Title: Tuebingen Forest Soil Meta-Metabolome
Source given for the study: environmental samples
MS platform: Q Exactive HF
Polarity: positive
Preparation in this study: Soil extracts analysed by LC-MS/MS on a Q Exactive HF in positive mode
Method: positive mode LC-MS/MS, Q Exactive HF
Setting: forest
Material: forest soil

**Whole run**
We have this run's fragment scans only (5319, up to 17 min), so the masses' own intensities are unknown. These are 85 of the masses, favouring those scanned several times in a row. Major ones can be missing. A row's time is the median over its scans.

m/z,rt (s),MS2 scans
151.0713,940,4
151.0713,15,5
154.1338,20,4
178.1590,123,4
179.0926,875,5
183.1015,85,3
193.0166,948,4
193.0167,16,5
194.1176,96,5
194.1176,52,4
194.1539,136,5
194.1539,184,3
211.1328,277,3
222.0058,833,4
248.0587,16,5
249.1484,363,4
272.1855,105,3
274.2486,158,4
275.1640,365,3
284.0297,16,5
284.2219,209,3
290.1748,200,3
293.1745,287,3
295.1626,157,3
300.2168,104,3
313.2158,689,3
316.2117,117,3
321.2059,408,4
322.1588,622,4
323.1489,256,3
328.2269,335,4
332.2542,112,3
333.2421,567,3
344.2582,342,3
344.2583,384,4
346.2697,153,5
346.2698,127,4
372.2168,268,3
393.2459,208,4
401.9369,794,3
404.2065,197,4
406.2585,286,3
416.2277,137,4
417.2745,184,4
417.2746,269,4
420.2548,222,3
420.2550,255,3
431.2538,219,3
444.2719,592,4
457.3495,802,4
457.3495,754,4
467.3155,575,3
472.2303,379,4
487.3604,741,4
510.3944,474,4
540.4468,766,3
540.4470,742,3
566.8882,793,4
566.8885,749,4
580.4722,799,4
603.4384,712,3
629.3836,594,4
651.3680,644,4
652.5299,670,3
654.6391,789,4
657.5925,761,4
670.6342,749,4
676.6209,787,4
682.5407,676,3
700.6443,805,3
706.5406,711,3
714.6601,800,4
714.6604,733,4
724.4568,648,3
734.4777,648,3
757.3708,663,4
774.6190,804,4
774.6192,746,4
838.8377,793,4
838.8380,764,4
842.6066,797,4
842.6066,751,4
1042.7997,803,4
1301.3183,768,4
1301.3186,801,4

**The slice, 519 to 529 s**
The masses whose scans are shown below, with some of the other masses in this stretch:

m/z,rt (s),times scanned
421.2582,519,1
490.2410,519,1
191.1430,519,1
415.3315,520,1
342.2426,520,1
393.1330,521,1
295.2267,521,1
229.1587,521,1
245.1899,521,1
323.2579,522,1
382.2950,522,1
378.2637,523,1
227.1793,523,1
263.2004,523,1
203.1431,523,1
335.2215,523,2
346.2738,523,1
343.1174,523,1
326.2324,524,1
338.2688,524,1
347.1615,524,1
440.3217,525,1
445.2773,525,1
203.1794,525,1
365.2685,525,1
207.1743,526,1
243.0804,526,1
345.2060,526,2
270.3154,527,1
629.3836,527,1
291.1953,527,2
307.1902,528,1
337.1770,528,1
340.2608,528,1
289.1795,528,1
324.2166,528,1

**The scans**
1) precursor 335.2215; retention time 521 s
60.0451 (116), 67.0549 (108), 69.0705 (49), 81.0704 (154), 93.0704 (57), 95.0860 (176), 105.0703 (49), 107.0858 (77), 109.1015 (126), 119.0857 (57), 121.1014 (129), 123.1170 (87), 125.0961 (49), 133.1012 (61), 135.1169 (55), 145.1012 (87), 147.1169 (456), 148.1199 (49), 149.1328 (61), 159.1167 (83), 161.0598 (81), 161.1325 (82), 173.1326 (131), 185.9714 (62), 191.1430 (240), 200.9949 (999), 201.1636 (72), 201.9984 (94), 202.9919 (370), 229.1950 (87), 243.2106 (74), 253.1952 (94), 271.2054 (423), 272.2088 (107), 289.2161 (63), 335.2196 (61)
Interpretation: Likely formula C20H30O4 ([M+H]+, ion C20H31O4+). (p = 0.71).
Assigned peaks: 67.0549 = C5H7+; 69.0705 = C5H9+; 81.0704 = C6H9+; 93.0704 = C7H9+; 95.0860 = C7H11+; 105.0703 = C8H9+; 107.0858 = C8H11+; 109.1015 = C8H13+; 119.0857 = C9H11+; 125.0961 = C8H13O+; 149.1328 = C11H17+; 161.0598 = C10H9O2+; 161.1325 = C12H17+; 191.1430 = C13H19O+; 201.1636 = C15H21+; 229.1950 = C17H25+; 243.2106 = C18H27+; 253.1952 = C19H25+; 271.2054 = C19H27O+; 289.2161 = C19H29O2+; 335.2196 = C20H31O4+ precursor

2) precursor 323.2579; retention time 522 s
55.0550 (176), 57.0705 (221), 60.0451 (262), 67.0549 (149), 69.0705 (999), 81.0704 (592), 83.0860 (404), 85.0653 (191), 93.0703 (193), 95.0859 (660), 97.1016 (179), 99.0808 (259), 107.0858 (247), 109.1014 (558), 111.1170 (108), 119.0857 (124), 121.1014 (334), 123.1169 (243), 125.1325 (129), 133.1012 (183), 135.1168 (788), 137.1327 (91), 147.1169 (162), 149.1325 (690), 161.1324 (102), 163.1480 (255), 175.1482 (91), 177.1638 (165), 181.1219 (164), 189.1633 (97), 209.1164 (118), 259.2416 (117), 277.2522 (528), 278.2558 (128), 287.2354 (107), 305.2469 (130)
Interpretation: Likely formula C20H34O3 ([M+H]+, ion C20H35O3+). (p = 0.87). Class: Prenol lipids.
Candidates for C20H34O3 [M+H]+, with the chance of each: Imbricatolic Acid, C=C1CCC2C(C)(C(=O)O)CCCC2(C)C1CCC(C)CCO, p=0.13; not listed, p=0.87
Assigned peaks: 55.0550 = C4H7+; 57.0705 = C4H9+; 67.0549 = C5H7+; 69.0705 = C5H9+; 81.0704 = C6H9+; 83.0860 = C6H11+; 85.0653 = C5H9O+; 93.0703 = C7H9+; 95.0859 = C7H11+; 97.1016 = C7H13+; 99.0808 = C6H11O+; 107.0858 = C8H11+; 109.1014 = C8H13+; 111.1170 = C8H15+; 119.0857 = C9H11+; 125.1325 = C9H17+; 137.1327 = C10H17+; 149.1325 = C11H17+; 161.1324 = C12H17+; 163.1480 = C12H19+; 175.1482 = C13H19+; 177.1638 = C13H21+; 181.1219 = C11H17O2+; 189.1633 = C14H21+; 259.2416 = C19H31+; 277.2522 = C19H33O+

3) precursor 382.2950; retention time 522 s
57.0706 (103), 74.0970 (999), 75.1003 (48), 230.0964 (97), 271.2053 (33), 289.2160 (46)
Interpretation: Ion formula C22H40NO4+; adduct and structure open. (p = 1.00).
Assigned peaks: 57.0706 = C4H9+; 74.0970 = C4H12N+; 289.2160 = C19H29O2+

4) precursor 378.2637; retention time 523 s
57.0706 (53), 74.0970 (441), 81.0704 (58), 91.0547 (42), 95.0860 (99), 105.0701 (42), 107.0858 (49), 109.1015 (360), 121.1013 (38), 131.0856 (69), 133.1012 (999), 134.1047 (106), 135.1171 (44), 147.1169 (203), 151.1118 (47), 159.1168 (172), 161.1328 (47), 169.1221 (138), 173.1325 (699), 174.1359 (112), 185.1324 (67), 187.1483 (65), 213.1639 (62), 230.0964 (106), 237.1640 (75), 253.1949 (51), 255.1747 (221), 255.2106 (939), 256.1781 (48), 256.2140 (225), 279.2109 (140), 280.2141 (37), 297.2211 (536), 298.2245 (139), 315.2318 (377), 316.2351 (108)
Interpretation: Ion formula C22H36NO4+; adduct and structure open. (p = 1.00).
Assigned peaks: 57.0706 = C4H9+; 81.0704 = C6H9+; 91.0547 = C7H7+; 95.0860 = C7H11+; 105.0701 = C8H9+; 107.0858 = C8H11+; 109.1015 = C8H13+; 151.1118 = C10H15O+; 161.1328 = C12H17+; 169.1221 = C10H17O2+; 185.1324 = C14H17+; 187.1483 = C14H19+; 213.1639 = C16H21+; 253.1949 = C19H25+; 255.2106 = C19H27+; 279.2109 = C21H27+; 297.2211 = C21H29O+; 315.2318 = C21H31O2+

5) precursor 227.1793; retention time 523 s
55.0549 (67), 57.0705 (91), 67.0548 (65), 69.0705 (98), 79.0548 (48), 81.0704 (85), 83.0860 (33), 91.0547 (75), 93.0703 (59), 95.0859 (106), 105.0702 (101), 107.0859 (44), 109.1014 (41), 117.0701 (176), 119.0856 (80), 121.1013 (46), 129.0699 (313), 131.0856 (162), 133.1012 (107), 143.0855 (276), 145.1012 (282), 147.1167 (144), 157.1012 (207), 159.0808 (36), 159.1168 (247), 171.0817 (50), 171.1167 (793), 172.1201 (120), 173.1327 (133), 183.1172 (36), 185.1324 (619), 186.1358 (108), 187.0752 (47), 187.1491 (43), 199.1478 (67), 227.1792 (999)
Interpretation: Ion formula C17H23+; adduct and structure open. (p = 1.00).
Assigned peaks: 55.0549 = C4H7+; 57.0705 = C4H9+; 67.0548 = C5H7+; 69.0705 = C5H9+; 79.0548 = C6H7+; 81.0704 = C6H9+; 83.0860 = C6H11+; 91.0547 = C7H7+; 93.0703 = C7H9+; 95.0859 = C7H11+; 105.0702 = C8H9+; 107.0859 = C8H11+; 109.1014 = C8H13+; 117.0701 = C9H9+; 119.0856 = C9H11+; 129.0699 = C10H9+; 143.0855 = C11H11+; 157.1012 = C12H13+; 171.1167 = C13H15+; 183.1172 = C14H15+; 185.1324 = C14H17+; 187.1491 = C14H19+; 199.1478 = C15H19+; 227.1792 = C17H23+ precursor

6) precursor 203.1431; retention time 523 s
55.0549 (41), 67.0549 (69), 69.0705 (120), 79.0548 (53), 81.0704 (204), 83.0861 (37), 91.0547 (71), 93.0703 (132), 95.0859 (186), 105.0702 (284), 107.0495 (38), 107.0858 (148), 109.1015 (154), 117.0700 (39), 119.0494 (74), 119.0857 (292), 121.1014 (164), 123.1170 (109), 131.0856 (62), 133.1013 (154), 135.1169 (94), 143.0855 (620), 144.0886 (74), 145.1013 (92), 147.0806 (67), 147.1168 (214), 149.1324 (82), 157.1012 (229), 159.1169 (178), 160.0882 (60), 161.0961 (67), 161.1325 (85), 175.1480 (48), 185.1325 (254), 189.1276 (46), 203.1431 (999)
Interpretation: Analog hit: Sclareolide | CC1(C)CCCC2(C)C1CCC1(C)OC(=O)CC12 | [M+H-H2O]+ | delta -30.0470 | -C2H6. That gives C14H19O+. The formula is firmer than the structure.
Assigned peaks: 55.0549 = C4H7+; 67.0549 = C5H7+; 69.0705 = C5H9+; 79.0548 = C6H7+; 81.0704 = C6H9+; 83.0861 = C6H11+; 91.0547 = C7H7+; 93.0703 = C7H9+; 95.0859 = C7H11+; 105.0702 = C8H9+; 107.0495 = C7H7O+; 107.0858 = C8H11+; 109.1015 = C8H13+; 117.0700 = C9H9+; 119.0494 = C8H7O+; 119.0857 = C9H11+; 143.0855 = C11H11+; 147.0806 = C10H11O+; 149.1324 = C11H17+; 157.1012 = C12H13+; 161.0961 = C11H13O+; 161.1325 = C12H17+; 175.1480 = C13H19+; 185.1325 = C14H17+; 203.1431 = C14H19O+ precursor

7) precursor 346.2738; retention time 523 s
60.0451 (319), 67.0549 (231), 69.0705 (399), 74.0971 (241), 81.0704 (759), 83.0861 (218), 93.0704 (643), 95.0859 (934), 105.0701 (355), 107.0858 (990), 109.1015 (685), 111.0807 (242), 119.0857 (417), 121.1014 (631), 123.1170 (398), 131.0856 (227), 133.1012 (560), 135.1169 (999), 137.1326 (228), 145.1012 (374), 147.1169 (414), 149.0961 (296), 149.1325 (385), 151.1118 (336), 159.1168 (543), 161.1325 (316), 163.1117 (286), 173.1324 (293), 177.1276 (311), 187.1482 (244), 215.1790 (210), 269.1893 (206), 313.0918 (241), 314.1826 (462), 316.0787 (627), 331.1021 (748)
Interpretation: Ion formula C22H36NO2+; adduct and structure open. (p = 0.99). Class: Prenol lipids.
Assigned peaks: 60.0451 = C2H6NO+; 67.0549 = C5H7+; 69.0705 = C5H9+; 74.0971 = C4H12N+; 81.0704 = C6H9+; 83.0861 = C6H11+; 93.0704 = C7H9+; 95.0859 = C7H11+; 105.0701 = C8H9+; 107.0858 = C8H11+; 109.1015 = C8H13+; 111.0807 = C7H11O+; 119.0857 = C9H11+; 137.1326 = C10H17+; 149.1325 = C11H17+; 151.1118 = C10H15O+; 161.1325 = C12H17+; 163.1117 = C11H15O+; 177.1276 = C12H17O+; 187.1482 = C14H19+; 215.1790 = C16H23+

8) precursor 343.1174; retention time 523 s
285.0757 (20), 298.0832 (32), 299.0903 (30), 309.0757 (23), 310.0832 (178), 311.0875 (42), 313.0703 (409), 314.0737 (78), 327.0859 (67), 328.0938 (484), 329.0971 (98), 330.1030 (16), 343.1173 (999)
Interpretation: Likely formula C19H18O6 ([M+H]+, ion C19H19O6+). (p = 0.94). Class: Flavonoids.
Candidates for C19H18O6 [M+H]+, with the chance of each: zapotin, COc1cccc(OC)c1-c1cc(=O)c2c(OC)c(OC)ccc2o1, p=0.11; not listed, p=0.89
Assigned peaks: 285.0757 = C16H13O5+; 309.0757 = C18H13O5+; 310.0832 = C18H14O5+•; 313.0703 = C17H13O6+; 327.0859 = C18H15O6+; 328.0938 = C18H16O6+•; 343.1173 = C19H19O6+ precursor

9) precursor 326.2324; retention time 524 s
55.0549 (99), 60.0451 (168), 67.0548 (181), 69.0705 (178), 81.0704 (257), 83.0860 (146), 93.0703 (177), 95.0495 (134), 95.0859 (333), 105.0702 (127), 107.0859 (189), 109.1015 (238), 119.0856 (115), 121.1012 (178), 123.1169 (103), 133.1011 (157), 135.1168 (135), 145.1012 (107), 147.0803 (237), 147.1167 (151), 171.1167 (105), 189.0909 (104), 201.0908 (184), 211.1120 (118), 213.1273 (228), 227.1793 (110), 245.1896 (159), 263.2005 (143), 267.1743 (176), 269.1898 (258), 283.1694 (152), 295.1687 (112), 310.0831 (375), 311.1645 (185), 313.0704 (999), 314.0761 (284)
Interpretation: Likely formula C18H28O4 ([M+NH4]+, ion C18H32NO4+). (p = 0.82).
Candidates for C18H28O4 [M+NH4]+, with the chance of each: C=C1CCC2C(C)(C(=O)O)CCCC2(C)C1CCC(=O)OC, p=0.14; C=C1CCC2C(C)(C(=O)O)CCCC2(C)C1CCCC(=O)O, p=0.03; not listed, p=0.83
Assigned peaks: 55.0549 = C4H7+; 67.0548 = C5H7+; 69.0705 = C5H9+; 81.0704 = C6H9+; 83.0860 = C6H11+; 93.0703 = C7H9+; 95.0495 = C6H7O+; 95.0859 = C7H11+; 105.0702 = C8H9+; 107.0859 = C8H11+; 109.1015 = C8H13+; 119.0856 = C9H11+; 147.0803 = C10H11O+; 171.1167 = C13H15+; 213.1273 = C15H17O+; 227.1793 = C17H23+; 245.1896 = C17H25O+; 263.2005 = C17H27O2+

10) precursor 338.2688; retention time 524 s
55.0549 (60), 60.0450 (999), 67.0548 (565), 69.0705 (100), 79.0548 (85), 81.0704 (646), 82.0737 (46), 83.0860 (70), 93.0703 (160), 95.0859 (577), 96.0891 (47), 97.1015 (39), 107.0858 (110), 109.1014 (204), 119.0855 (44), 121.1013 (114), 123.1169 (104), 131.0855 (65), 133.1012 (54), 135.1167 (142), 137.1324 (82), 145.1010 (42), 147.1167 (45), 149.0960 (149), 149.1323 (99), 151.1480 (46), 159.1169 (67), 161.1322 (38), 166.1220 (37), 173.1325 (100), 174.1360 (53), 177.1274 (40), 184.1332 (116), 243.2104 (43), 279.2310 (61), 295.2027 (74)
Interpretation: Ion formula C20H36NO3+; adduct and structure open. (p = 1.00).
Assigned peaks: 55.0549 = C4H7+; 60.0450 = C2H6NO+; 67.0548 = C5H7+; 69.0705 = C5H9+; 79.0548 = C6H7+; 81.0704 = C6H9+; 83.0860 = C6H11+; 93.0703 = C7H9+; 95.0859 = C7H11+; 107.0858 = C8H11+; 109.1014 = C8H13+; 119.0855 = C9H11+; 137.1324 = C10H17+; 149.1323 = C11H17+; 151.1480 = C11H19+; 184.1332 = C10H18NO2+; 243.2104 = C18H27+

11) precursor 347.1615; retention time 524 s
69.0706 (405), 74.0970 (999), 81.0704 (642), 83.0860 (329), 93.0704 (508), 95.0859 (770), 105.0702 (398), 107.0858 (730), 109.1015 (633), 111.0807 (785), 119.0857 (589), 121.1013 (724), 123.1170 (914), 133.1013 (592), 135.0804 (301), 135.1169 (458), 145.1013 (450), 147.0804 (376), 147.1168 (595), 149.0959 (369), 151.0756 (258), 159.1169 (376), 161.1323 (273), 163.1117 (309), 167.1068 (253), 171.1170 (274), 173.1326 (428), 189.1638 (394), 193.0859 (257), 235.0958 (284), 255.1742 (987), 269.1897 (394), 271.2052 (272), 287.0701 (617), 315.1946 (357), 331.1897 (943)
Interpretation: Elutes with scan 9, and together they fit one molecule, C18H28O4, as [M+NH4]+ there and [M+K]+ here. Going by this scan only: Fragments with one fitting formula: 171.1170 C13H15+, 163.1117 C11H15O+, 161.1323 C12H17+, 151.0756 C9H11O2+, 135.0804 C9H11O+, 119.0857 C9H11+, 111.0807 C7H11O+, 109.1015 C8H13+, 107.0858 C8H11+, 105.0702 C8H9+, 95.0859 C7H11+, 93.0704 C7H9+, 83.0860 C6H11+, 81.0704 C6H9+. No confident formula. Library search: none.

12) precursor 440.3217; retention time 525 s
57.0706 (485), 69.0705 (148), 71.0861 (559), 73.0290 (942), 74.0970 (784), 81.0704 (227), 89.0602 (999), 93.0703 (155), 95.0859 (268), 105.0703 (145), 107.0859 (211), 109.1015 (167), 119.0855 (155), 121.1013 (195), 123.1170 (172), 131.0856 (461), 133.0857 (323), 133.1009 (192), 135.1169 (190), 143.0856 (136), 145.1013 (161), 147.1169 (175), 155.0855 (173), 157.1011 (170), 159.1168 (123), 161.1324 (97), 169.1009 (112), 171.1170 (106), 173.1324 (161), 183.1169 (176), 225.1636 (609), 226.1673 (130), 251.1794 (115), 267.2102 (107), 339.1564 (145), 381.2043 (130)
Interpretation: Tentative formulas, best first: C21H46NO8+ 0.58. Assuming C21H46NO8+: peaks explained: 225.1636 C17H21+, 183.1169 C14H15+, 171.1170 C13H15+, 169.1009 C13H13+, 161.1324 C12H17+, 157.1011 C12H13+, 155.0855 C12H11+, 143.0856 C11H11+, 119.0855 C9H11+, 109.1015 C8H13+, 107.0859 C8H11+, 105.0703 C8H9+, 95.0859 C7H11+, 93.0703 C7H9+, 89.0602 C4H9O2+, 81.0704 C6H9+, 73.0290 C3H5O2+, 71.0861 C5H11+, 69.0705 C5H9+, 57.0706 C4H9+. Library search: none.

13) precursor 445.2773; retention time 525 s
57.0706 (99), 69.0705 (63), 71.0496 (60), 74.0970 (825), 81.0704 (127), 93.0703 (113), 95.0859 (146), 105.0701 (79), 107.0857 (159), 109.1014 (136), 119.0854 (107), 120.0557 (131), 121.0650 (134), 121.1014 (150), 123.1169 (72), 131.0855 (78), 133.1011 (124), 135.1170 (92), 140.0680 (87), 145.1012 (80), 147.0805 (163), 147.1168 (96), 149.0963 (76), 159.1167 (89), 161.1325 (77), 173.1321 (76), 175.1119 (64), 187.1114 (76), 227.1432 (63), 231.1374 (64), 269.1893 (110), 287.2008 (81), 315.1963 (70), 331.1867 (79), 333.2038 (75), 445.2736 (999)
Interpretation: Fragments with one fitting formula: 161.1325 C12H17+, 121.0650 C8H9O+, 120.0557 C6H6N3+, 119.0854 C9H11+, 109.1014 C8H13+, 107.0857 C8H11+, 105.0701 C8H9+, 95.0859 C7H11+, 93.0703 C7H9+, 81.0704 C6H9+, 74.0970 C4H12N+, 71.0496 C4H7O+. No confident formula. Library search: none.

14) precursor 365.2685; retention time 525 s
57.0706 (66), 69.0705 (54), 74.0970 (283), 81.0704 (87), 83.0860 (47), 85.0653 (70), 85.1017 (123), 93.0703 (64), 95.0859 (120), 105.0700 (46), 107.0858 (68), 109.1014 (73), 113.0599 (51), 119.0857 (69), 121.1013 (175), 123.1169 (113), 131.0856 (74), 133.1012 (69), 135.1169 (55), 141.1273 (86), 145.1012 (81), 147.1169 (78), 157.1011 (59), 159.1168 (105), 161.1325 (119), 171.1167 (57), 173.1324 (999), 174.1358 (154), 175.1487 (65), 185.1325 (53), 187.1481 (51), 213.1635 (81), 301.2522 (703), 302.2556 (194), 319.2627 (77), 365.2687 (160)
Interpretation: Likely formula C22H36O4 ([M+H]+, ion C22H37O4+). (p = 0.84).
Assigned peaks: 57.0706 = C4H9+; 69.0705 = C5H9+; 81.0704 = C6H9+; 83.0860 = C6H11+; 85.0653 = C5H9O+; 85.1017 = C6H13+; 93.0703 = C7H9+; 95.0859 = C7H11+; 105.0700 = C8H9+; 107.0858 = C8H11+; 109.1014 = C8H13+; 113.0599 = C6H9O2+; 119.0857 = C9H11+; 141.1273 = C9H17O+; 157.1011 = C12H13+; 161.1325 = C12H17+; 171.1167 = C13H15+; 175.1487 = C13H19+; 185.1325 = C14H17+; 187.1481 = C14H19+; 301.2522 = C21H33O+; 319.2627 = C21H35O2+; 365.2687 = C22H37O4+ precursor

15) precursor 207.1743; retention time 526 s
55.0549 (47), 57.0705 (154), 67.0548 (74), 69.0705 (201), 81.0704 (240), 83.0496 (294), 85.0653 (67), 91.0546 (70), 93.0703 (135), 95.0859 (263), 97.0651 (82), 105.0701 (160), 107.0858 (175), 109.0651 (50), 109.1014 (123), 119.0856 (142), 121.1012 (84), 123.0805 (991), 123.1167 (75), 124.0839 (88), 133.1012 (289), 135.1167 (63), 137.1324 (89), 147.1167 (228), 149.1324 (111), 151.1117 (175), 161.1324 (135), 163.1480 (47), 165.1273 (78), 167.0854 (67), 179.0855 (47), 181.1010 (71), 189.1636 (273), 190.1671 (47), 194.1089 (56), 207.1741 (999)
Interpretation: Ion formula C14H23O+; adduct and structure open. (p = 1.00).
Assigned peaks: 55.0549 = C4H7+; 57.0705 = C4H9+; 67.0548 = C5H7+; 69.0705 = C5H9+; 81.0704 = C6H9+; 83.0496 = C5H7O+; 85.0653 = C5H9O+; 91.0546 = C7H7+; 93.0703 = C7H9+; 95.0859 = C7H11+; 97.0651 = C6H9O+; 105.0701 = C8H9+; 107.0858 = C8H11+; 109.0651 = C7H9O+; 109.1014 = C8H13+; 119.0856 = C9H11+; 123.0805 = C8H11O+; 137.1324 = C10H17+; 149.1324 = C11H17+; 151.1117 = C10H15O+; 161.1324 = C12H17+; 163.1480 = C12H19+; 165.1273 = C11H17O+; 189.1636 = C14H21+; 207.1741 = C14H23O+ precursor

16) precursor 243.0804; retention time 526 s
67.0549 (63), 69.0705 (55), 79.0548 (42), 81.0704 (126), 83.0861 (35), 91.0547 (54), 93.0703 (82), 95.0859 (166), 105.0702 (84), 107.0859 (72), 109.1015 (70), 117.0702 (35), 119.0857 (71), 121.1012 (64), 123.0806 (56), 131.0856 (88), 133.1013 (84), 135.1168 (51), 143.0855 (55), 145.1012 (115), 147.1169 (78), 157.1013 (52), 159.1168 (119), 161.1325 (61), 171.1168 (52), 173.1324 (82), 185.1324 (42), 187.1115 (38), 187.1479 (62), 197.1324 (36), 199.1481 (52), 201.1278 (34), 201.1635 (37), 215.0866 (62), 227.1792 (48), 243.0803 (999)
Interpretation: Losses from the precursor: CO to 215.0866. Fragments with one fitting formula: 123.0806 C8H11O+, 119.0857 C9H11+, 117.0702 C9H9+, 109.1015 C8H13+, 107.0859 C8H11+, 105.0702 C8H9+, 95.0859 C7H11+, 93.0703 C7H9+, 91.0547 C7H7+, 83.0861 C6H11+, 81.0704 C6H9+, 79.0548 C6H7+. Commonly read as 91.0547 (benzyl or tropylium), though other structures fit. No confident formula. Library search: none.

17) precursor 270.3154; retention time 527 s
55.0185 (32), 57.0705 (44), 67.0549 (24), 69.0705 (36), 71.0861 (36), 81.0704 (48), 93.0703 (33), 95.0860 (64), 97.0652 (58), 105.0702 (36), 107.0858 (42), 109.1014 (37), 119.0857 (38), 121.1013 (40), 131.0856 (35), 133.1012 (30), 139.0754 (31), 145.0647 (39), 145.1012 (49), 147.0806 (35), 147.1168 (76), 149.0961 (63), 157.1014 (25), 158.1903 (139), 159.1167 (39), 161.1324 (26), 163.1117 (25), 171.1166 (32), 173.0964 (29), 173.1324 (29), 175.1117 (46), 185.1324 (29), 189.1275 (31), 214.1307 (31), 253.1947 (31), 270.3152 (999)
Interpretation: Tentative composition C18H40N+.

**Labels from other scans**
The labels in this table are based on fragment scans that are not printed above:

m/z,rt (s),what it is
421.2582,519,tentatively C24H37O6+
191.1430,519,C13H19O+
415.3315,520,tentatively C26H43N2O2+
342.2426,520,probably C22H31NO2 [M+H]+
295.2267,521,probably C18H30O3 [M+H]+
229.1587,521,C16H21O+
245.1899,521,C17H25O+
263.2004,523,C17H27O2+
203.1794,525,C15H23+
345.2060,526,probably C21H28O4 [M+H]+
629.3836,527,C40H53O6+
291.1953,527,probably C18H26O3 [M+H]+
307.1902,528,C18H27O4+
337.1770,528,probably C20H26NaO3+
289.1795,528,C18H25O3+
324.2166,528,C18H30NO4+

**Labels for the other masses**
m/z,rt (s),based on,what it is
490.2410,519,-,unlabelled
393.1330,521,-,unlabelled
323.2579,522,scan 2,probably C20H34O3 [M+H]+
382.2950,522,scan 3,C22H40NO4+
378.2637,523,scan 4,C22H36NO4+
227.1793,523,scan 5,C17H23+
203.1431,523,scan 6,C14H19O+
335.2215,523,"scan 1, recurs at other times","probably C20H30O4 [M+H]+ (perhaps background, or a peak's tail)"
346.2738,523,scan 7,C22H36NO2+
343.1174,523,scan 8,probably C19H18O6 [M+H]+
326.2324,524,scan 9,probably C18H28O4 [M+NH4]+
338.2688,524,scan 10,C20H36NO3+
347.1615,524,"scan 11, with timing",probably [M+K]+ of the molecule that gives 326.2324 (C18H28O4)
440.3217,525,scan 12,unlabelled
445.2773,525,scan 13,unlabelled
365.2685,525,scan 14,probably C22H36O4 [M+H]+
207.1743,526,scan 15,C14H23O+
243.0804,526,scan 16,unlabelled
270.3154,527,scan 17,tentatively C18H40N+
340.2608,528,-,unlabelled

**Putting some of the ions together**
- At 524 s, 2 masses probably come from one molecule, C18H28O4: 326.2324 [M+NH4]+ and 347.1615 [M+K]+.